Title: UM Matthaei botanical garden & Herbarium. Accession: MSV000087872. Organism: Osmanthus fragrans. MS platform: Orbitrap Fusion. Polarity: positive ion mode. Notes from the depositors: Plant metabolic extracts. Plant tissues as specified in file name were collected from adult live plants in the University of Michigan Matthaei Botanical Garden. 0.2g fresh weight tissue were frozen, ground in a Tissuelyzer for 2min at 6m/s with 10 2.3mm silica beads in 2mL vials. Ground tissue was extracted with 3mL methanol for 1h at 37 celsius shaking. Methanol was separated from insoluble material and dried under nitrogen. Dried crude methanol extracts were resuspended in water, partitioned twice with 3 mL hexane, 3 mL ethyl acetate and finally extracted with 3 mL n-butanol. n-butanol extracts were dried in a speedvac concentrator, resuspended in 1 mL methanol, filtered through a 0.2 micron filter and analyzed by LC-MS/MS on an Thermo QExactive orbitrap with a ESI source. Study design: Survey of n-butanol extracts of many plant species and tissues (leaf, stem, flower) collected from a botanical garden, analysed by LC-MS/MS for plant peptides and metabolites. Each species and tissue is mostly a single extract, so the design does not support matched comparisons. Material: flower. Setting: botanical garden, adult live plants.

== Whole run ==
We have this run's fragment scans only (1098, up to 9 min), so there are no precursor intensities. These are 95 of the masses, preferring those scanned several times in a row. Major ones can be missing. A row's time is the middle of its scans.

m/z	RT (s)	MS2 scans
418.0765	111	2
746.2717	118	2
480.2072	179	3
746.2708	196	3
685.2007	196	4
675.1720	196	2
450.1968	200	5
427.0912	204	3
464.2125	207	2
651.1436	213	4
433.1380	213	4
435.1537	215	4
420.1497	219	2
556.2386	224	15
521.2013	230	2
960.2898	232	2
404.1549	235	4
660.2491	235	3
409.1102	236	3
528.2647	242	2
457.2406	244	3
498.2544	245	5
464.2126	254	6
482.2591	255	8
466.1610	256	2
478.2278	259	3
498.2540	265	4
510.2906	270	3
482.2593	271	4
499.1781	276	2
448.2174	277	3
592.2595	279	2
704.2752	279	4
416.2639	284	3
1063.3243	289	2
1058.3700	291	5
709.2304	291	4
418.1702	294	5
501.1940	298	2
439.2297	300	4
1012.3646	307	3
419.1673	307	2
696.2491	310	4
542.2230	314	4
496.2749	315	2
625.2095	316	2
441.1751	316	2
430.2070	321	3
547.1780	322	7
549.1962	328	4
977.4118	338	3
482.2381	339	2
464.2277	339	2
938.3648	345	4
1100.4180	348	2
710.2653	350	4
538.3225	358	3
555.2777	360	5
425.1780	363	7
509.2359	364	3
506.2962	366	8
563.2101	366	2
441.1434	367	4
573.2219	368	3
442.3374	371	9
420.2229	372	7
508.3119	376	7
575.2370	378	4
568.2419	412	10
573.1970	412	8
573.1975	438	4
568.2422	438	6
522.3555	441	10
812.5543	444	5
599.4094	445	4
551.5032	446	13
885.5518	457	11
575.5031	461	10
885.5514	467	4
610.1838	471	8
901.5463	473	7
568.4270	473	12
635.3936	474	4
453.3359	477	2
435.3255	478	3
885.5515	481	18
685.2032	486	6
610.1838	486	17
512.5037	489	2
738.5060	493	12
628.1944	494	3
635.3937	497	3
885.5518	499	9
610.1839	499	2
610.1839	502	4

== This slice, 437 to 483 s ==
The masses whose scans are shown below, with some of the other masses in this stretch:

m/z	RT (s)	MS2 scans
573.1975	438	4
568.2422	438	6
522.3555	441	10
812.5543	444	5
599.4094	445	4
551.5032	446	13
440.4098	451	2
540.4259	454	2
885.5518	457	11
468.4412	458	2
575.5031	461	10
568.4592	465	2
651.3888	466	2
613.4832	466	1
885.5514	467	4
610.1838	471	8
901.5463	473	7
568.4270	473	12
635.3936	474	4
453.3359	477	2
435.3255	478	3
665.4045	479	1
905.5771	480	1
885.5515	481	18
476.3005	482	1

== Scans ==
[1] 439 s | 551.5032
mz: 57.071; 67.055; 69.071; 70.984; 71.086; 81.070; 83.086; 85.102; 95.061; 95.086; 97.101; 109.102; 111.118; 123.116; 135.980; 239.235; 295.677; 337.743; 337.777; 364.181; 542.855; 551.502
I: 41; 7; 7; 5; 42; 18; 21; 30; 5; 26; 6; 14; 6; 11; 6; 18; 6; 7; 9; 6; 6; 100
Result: Best ion formula, uncertain: C35H67O4+.
Fragment ions:
  m/z 57.071 C4H9+
  m/z 67.055 C5H7+
  m/z 69.071 C5H9+
  m/z 71.086 C5H11+
  m/z 81.070 C6H9+
  m/z 83.086 C6H11+
  m/z 85.102 C6H13+
  m/z 95.086 C7H11+
  m/z 97.101 C7H13+
  m/z 109.102 C8H13+
  m/z 111.118 C8H15+
  m/z 123.116 C9H15+
  m/z 551.502 C35H67O4+ (precursor)

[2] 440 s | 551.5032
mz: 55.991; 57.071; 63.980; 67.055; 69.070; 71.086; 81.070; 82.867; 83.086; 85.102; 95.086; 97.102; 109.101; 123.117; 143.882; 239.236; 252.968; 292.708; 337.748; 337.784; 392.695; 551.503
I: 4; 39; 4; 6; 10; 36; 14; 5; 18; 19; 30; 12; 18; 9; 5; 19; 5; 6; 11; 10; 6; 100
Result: Best ion formula, uncertain: C35H67O4+.
Fragment ions:
  m/z 57.071 C4H9+
  m/z 67.055 C5H7+
  m/z 69.070 C5H9+
  m/z 71.086 C5H11+
  m/z 81.070 C6H9+
  m/z 83.086 C6H11+
  m/z 85.102 C6H13+
  m/z 95.086 C7H11+
  m/z 97.102 C7H13+
  m/z 109.101 C8H13+
  m/z 123.117 C9H15+
  m/z 239.236 C16H31O+
  m/z 551.503 C35H67O4+ (precursor)

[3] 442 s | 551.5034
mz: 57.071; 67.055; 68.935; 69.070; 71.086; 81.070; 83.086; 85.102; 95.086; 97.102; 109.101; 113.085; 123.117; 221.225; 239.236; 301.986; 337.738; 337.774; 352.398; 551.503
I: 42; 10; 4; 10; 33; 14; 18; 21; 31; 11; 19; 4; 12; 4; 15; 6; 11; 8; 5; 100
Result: Best ion formula, uncertain: C35H67O4+.
Fragment ions:
  m/z 57.071 C4H9+
  m/z 67.055 C5H7+
  m/z 69.070 C5H9+
  m/z 71.086 C5H11+
  m/z 81.070 C6H9+
  m/z 83.086 C6H11+
  m/z 85.102 C6H13+
  m/z 95.086 C7H11+
  m/z 97.102 C7H13+
  m/z 109.101 C8H13+
  m/z 123.117 C9H15+
  m/z 239.236 C16H31O+
  m/z 551.503 C35H67O4+ (precursor)

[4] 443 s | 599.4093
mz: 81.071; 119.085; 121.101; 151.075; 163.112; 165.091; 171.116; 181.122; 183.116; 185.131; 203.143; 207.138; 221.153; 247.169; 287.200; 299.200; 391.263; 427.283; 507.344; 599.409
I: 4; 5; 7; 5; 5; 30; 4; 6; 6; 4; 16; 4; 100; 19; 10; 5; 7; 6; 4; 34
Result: Best ion formula, uncertain: C40H55O4+. Class: Prenol lipids.
Fragment ions:
  m/z 81.071 C6H9+
  m/z 119.085 C9H11+
  m/z 121.101 C9H13+
  m/z 151.075 C9H11O2+
  m/z 163.112 C11H15O+
  m/z 165.091 C10H13O2+
  m/z 171.116 C13H15+
  m/z 181.122 C11H17O2+
  m/z 183.116 C14H15+
  m/z 185.131 C14H17+
  m/z 203.143 C14H19O+
  m/z 207.138 C13H19O2+
  m/z 221.153 C14H21O2+
  m/z 247.169 C16H23O2+
  m/z 287.200 C19H27O2+
  m/z 299.200 C20H27O2+
  m/z 391.263 C27H35O2+
  m/z 427.283 C27H39O4+ (loss of C13H16)
  m/z 599.409 C40H55O4+ (precursor)

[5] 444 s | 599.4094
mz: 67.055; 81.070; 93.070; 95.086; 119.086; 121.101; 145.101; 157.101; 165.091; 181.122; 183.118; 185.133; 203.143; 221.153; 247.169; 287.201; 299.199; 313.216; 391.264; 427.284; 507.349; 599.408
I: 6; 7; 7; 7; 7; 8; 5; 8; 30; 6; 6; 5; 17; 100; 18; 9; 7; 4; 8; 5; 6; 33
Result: Best ion formula, uncertain: C40H55O4+. Class: Prenol lipids.
Fragment ions:
  m/z 67.055 C5H7+
  m/z 81.070 C6H9+
  m/z 93.070 C7H9+
  m/z 95.086 C7H11+
  m/z 119.086 C9H11+
  m/z 121.101 C9H13+
  m/z 145.101 C11H13+
  m/z 157.101 C12H13+
  m/z 165.091 C10H13O2+
  m/z 181.122 C11H17O2+
  m/z 183.118 C14H15+
  m/z 185.133 C14H17+
  m/z 203.143 C14H19O+
  m/z 221.153 C14H21O2+
  m/z 247.169 C16H23O2+
  m/z 287.201 C19H27O2+
  m/z 313.216 C21H29O2+
  m/z 391.264 C27H35O2+
  m/z 427.284 C27H39O4+ (loss of C13H16)
  m/z 599.408 C40H55O4+ (precursor)

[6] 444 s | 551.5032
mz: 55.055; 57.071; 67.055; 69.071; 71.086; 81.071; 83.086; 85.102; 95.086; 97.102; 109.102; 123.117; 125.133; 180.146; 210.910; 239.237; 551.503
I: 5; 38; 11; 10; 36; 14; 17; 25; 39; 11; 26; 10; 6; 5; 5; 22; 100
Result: Best ion formula, uncertain: C35H67O4+.
Fragment ions:
  m/z 55.055 C4H7+
  m/z 57.071 C4H9+
  m/z 67.055 C5H7+
  m/z 69.071 C5H9+
  m/z 71.086 C5H11+
  m/z 81.071 C6H9+
  m/z 83.086 C6H11+
  m/z 85.102 C6H13+
  m/z 95.086 C7H11+
  m/z 97.102 C7H13+
  m/z 109.102 C8H13+
  m/z 123.117 C9H15+
  m/z 125.133 C9H17+
  m/z 239.237 C16H31O+
  m/z 551.503 C35H67O4+ (precursor)

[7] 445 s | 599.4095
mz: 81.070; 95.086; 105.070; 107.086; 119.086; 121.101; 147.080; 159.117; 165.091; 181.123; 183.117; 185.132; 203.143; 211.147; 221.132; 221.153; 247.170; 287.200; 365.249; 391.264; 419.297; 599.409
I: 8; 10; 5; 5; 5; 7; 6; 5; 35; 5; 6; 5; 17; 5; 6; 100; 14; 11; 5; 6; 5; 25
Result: Best ion formula, uncertain: C40H55O4+.
Fragment ions:
  m/z 81.070 C6H9+
  m/z 95.086 C7H11+
  m/z 105.070 C8H9+
  m/z 107.086 C8H11+
  m/z 119.086 C9H11+
  m/z 121.101 C9H13+
  m/z 147.080 C10H11O+
  m/z 159.117 C12H15+
  m/z 165.091 C10H13O2+
  m/z 181.123 C11H17O2+
  m/z 183.117 C14H15+
  m/z 185.132 C14H17+
  m/z 203.143 C14H19O+
  m/z 211.147 C16H19+
  m/z 221.132 C17H17+
  m/z 221.153 C14H21O2+
  m/z 247.170 C16H23O2+
  m/z 287.200 C19H27O2+
  m/z 599.409 C40H55O4+ (precursor)

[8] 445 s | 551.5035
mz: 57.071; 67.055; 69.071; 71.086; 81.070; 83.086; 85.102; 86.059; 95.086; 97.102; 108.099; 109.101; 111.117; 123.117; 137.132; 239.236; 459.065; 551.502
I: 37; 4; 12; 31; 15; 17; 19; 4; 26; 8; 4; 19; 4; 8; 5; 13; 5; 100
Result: Best ion formula, uncertain: C35H67O4+.
Fragment ions:
  m/z 57.071 C4H9+
  m/z 67.055 C5H7+
  m/z 69.071 C5H9+
  m/z 71.086 C5H11+
  m/z 81.070 C6H9+
  m/z 83.086 C6H11+
  m/z 85.102 C6H13+
  m/z 95.086 C7H11+
  m/z 97.102 C7H13+
  m/z 109.101 C8H13+
  m/z 111.117 C8H15+
  m/z 123.117 C9H15+
  m/z 137.132 C10H17+
  m/z 239.236 C16H31O+
  m/z 551.502 C35H67O4+ (precursor)

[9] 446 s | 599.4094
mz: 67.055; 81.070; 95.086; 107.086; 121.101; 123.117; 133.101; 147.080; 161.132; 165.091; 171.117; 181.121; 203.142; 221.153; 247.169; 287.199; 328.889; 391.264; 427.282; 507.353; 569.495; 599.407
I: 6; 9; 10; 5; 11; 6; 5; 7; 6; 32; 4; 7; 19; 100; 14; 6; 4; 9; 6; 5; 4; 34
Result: Best ion formula, uncertain: C40H55O4+.
Fragment ions:
  m/z 67.055 C5H7+
  m/z 81.070 C6H9+
  m/z 95.086 C7H11+
  m/z 107.086 C8H11+
  m/z 121.101 C9H13+
  m/z 123.117 C9H15+
  m/z 133.101 C10H13+
  m/z 147.080 C10H11O+
  m/z 161.132 C12H17+
  m/z 165.091 C10H13O2+
  m/z 171.117 C13H15+
  m/z 181.121 C11H17O2+
  m/z 203.142 C14H19O+
  m/z 221.153 C14H21O2+
  m/z 247.169 C16H23O2+
  m/z 391.264 C27H35O2+
  m/z 599.407 C40H55O4+ (precursor)

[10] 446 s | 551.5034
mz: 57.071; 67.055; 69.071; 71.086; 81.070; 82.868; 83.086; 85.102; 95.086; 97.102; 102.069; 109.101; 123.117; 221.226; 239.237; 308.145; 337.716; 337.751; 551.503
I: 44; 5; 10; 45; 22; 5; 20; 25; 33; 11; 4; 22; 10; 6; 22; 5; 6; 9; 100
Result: Best ion formula, uncertain: C35H67O4+.
Fragment ions:
  m/z 57.071 C4H9+
  m/z 67.055 C5H7+
  m/z 69.071 C5H9+
  m/z 71.086 C5H11+
  m/z 81.070 C6H9+
  m/z 83.086 C6H11+
  m/z 85.102 C6H13+
  m/z 95.086 C7H11+
  m/z 97.102 C7H13+
  m/z 109.101 C8H13+
  m/z 123.117 C9H15+
  m/z 221.226 C16H29+
  m/z 239.237 C16H31O+
  m/z 551.503 C35H67O4+ (precursor)

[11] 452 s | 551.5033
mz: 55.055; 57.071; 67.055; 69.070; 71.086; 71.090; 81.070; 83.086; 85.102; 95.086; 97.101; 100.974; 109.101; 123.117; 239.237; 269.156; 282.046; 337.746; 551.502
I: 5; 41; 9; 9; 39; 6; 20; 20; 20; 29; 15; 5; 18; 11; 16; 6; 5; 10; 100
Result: Best ion formula, uncertain: C35H67O4+.
Fragment ions:
  m/z 55.055 C4H7+
  m/z 57.071 C4H9+
  m/z 67.055 C5H7+
  m/z 69.070 C5H9+
  m/z 71.086 C5H11+
  m/z 81.070 C6H9+
  m/z 83.086 C6H11+
  m/z 85.102 C6H13+
  m/z 95.086 C7H11+
  m/z 97.101 C7H13+
  m/z 109.101 C8H13+
  m/z 123.117 C9H15+
  m/z 239.237 C16H31O+
  m/z 551.502 C35H67O4+ (precursor)

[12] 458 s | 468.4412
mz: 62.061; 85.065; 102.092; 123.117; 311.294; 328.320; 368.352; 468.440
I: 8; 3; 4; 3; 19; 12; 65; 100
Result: Likely CCCCCCCCCCCCCCCCCC(=O)OCCN1C(C)(C)CC(O)CC1(C)C or a close isomer (C29H57NO3, [M+H]+). Class: Fatty Acyls.
Fragment ions:
  m/z 62.061 C2H8NO+
  m/z 85.065 C5H9O+
  m/z 102.092 C5H12NO+
  m/z 123.117 C9H15+
  m/z 311.294 C20H39O2+ (loss of C9H19NO)
  m/z 328.320 C20H42NO2+ (loss of C9H16O)
  m/z 368.352 C23H46NO2+ (loss of C6H12O)
  m/z 468.440 C29H58NO3+ (precursor)

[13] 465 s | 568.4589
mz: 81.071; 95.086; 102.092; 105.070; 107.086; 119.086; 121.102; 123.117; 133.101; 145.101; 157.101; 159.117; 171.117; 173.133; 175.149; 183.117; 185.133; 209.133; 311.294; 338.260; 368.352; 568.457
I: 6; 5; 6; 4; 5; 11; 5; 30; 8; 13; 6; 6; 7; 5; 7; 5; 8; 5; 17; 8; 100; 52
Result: Ion C33H62NO6+, likely [M+H]+ of C33H61NO6; structure open. Class: Fatty Acyls. A better scan would help confirm this.
Possible structures for C33H61NO6 [M+H]+ (probability):
  0.18 CCCCCCCCCCCCCCCCCC(=O)OCCN1C(C)(C)CC(OC(=O)CCC(=O)O)CC1(C)C (in silico)
  0.82 none of these
Fragment ions:
  m/z 81.071 C6H9+
  m/z 95.086 C7H11+
  m/z 102.092 C5H12NO+
  m/z 105.070 C8H9+
  m/z 107.086 C8H11+
  m/z 119.086 C9H11+
  m/z 121.102 C9H13+
  m/z 123.117 C9H15+
  m/z 133.101 C10H13+
  m/z 145.101 C11H13+
  m/z 157.101 C12H13+
  m/z 159.117 C12H15+
  m/z 171.117 C13H15+
  m/z 173.133 C13H17+
  m/z 175.149 C13H19+
  m/z 183.117 C14H15+
  m/z 185.133 C14H17+
  m/z 209.133 C16H17+
  m/z 311.294 C20H39O2+
  m/z 368.352 C23H46NO2+
  m/z 568.457 C33H62NO6+ (precursor)

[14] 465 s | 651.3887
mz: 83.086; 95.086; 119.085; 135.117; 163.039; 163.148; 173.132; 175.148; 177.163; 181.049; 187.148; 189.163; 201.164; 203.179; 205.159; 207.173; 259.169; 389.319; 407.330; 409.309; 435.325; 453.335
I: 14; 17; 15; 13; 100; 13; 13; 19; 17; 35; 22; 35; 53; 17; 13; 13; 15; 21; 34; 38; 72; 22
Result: Ion C39H55O8+, likely [M+H]+ of C39H54O8; structure open.
Fragment ions:
  m/z 83.086 C6H11+
  m/z 95.086 C7H11+
  m/z 119.085 C9H11+
  m/z 135.117 C10H15+
  m/z 163.039 C9H7O3+
  m/z 163.148 C12H19+
  m/z 173.132 C13H17+
  m/z 175.148 C13H19+
  m/z 177.163 C13H21+
  m/z 181.049 C9H9O4+
  m/z 187.148 C14H19+
  m/z 189.163 C14H21+
  m/z 201.164 C15H21+
  m/z 203.179 C15H23+
  m/z 205.159 C14H21O+
  m/z 207.173 C14H23O+
  m/z 259.169 C17H23O2+
  m/z 407.330 C29H43O+
  m/z 409.309 C28H41O2+
  m/z 435.325 C30H43O2+
  m/z 453.335 C30H45O3+ (loss of C9H10O5)

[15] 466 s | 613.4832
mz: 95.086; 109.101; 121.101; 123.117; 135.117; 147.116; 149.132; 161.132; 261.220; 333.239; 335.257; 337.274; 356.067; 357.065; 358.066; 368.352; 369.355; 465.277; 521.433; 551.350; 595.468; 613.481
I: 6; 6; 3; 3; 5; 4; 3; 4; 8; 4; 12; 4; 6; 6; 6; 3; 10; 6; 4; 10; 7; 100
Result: Ion C39H65O5+, likely [M+H]+ of C39H64O5; structure open.

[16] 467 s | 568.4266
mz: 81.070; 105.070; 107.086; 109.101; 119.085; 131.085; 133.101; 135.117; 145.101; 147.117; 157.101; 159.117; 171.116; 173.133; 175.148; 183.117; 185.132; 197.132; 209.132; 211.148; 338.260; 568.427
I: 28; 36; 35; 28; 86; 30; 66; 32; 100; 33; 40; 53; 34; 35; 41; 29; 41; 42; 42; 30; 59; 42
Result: Small ions: 173.133 C13H17+, 171.116 C13H15+, 159.117 C12H15+, 157.101 C12H13+, 147.117 C11H15+, 145.101 C11H13+, 135.117 C10H15+, 133.101 C10H13+, 131.085 C10H11+, 119.085 C9H11+, 109.101 C8H13+, 107.086 C8H11+, 105.070 C8H9+. Formula: undetermined. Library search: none.

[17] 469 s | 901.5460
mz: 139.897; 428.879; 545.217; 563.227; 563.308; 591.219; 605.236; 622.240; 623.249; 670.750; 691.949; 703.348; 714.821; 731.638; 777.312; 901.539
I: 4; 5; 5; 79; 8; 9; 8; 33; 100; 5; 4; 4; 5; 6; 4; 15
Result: Best ion formula, uncertain: C55H73N4O7+.
Possible structures for C55H72N4O7 [M+H]+ (probability):
  0.50 C=CC1=C(C)C2=NC1=CC1=NC(=C(CC)C1=CO)C=c1[nH]c3c(c1C)C(=O)C(O)(C(=O)OC)C=3C1=NC(=C2)C(C)C1CCC(=O)OCC=C(C)CCCC(C)CCCC(C)CCCC(C)C
  0.50 none of these
Fragment ions:
  m/z 545.217 C33H29N4O4+
  m/z 563.227 C33H31N4O5+
  m/z 623.249 C35H35N4O7+
  m/z 703.348 C42H47N4O6+ (loss of C13H26O)
  m/z 901.539 C55H73N4O7+ (precursor)

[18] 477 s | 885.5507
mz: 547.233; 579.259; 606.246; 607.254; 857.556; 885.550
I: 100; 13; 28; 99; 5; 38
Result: [M+H]+ of C55H72N4O6; a weak lead is Pheophytin-b, C=Cc1c(C)c2cc3nc(c4c5[nH]c(cc6nc(cc1[nH]2)C(C=O)=C6CC)c(C)c5C(=O)C4C(=O)OC)C(CCC(=O)OCC=C(C)CCCC(C)CCCC(C)CCCC(C)C)C3C or something close to it. Class: Tetrapyrroles and derivatives.
Fragment ions:
  m/z 547.233 C33H31N4O4+
  m/z 579.259 C34H35N4O5+
  m/z 606.246 C35H34N4O6+•
  m/z 607.254 C35H35N4O6+
  m/z 857.556 C54H73N4O5+ (loss of CO)
  m/z 885.550 C55H73N4O6+ (precursor)

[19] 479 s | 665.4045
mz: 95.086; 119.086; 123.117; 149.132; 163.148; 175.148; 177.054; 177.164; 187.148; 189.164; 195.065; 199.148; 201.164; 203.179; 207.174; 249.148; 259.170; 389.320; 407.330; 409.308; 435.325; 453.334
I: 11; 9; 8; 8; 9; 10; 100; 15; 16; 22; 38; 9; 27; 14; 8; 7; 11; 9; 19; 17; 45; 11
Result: [M+H]+ of C40H56O8; a weak lead is 3-O-trans-Feruloyleuscaphic acid, COc1cc(C=CC(=O)OC2C(O)CC3(C)C(CCC4(C)C3CC=C3C5C(C(=O)O)(CCC(C)C5(C)O)CCC34C)C2(C)C)ccc1O or something close to it. Class: Prenol lipids.
Possible structures for C40H56O8 [M+H]+ (probability):
  0.14 3-O-trans-Feruloyleuscaphic acid, COc1cc(C=CC(=O)OC2C(O)CC3(C)C(CCC4(C)C3CC=C3C5C(C(=O)O)(CCC(C)C5(C)O)CCC34C)C2(C)C)ccc1O
  0.13 COc1cc(C=CC(=O)OCC2(C)C(O)CCC3(C)C2CCC2(C)C3CC=C3C4C(C(=O)O)(CCC(C)C4(C)O)CCC32C)ccc1O
  0.73 none of these
Fragment ions:
  m/z 95.086 C7H11+
  m/z 119.086 C9H11+
  m/z 123.117 C9H15+
  m/z 149.132 C11H17+
  m/z 163.148 C12H19+
  m/z 175.148 C13H19+
  m/z 177.054 C10H9O3+
  m/z 177.164 C13H21+
  m/z 187.148 C14H19+
  m/z 189.164 C14H21+
  m/z 195.065 C10H11O4+
  m/z 199.148 C15H19+
  m/z 201.164 C15H21+
  m/z 203.179 C15H23+
  m/z 207.174 C14H23O+
  m/z 249.148 C15H21O3+
  m/z 259.170 C17H23O2+
  m/z 389.320 C29H41+
  m/z 407.330 C29H43O+
  m/z 435.325 C30H43O2+

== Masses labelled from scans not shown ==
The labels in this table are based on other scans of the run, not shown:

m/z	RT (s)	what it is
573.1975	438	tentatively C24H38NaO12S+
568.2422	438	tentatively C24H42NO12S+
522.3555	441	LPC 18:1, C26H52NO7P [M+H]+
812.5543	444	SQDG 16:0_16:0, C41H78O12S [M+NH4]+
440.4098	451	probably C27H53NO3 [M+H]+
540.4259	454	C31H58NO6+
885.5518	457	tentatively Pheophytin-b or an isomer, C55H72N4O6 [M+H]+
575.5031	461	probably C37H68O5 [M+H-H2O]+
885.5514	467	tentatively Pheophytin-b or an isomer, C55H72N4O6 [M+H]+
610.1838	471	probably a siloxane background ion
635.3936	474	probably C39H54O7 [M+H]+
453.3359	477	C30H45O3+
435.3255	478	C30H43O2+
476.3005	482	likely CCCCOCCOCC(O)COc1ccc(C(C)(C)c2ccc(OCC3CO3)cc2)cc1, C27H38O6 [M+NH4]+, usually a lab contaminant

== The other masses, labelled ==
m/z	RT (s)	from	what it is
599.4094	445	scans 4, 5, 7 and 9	tentatively C40H55O4+
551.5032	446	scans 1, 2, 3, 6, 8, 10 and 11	tentatively C35H67O4+
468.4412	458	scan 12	likely CCCCCCCCCCCCCCCCCC(=O)OCCN1C(C)(C)CC(O)CC1(C)C or an isomer, C29H57NO3 [M+H]+, usually a lab contaminant
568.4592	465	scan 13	probably C33H61NO6 [M+H]+
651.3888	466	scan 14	probably C39H54O8 [M+H]+
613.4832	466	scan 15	probably C39H64O5 [M+H]+
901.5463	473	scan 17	tentatively C55H73N4O7+
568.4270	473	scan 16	unlabelled
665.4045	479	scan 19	tentatively 3-O-trans-Feruloyleuscaphic acid or an isomer, C40H56O8 [M+H]+
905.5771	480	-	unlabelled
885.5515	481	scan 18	tentatively Pheophytin-b or an isomer, C55H72N4O6 [M+H]+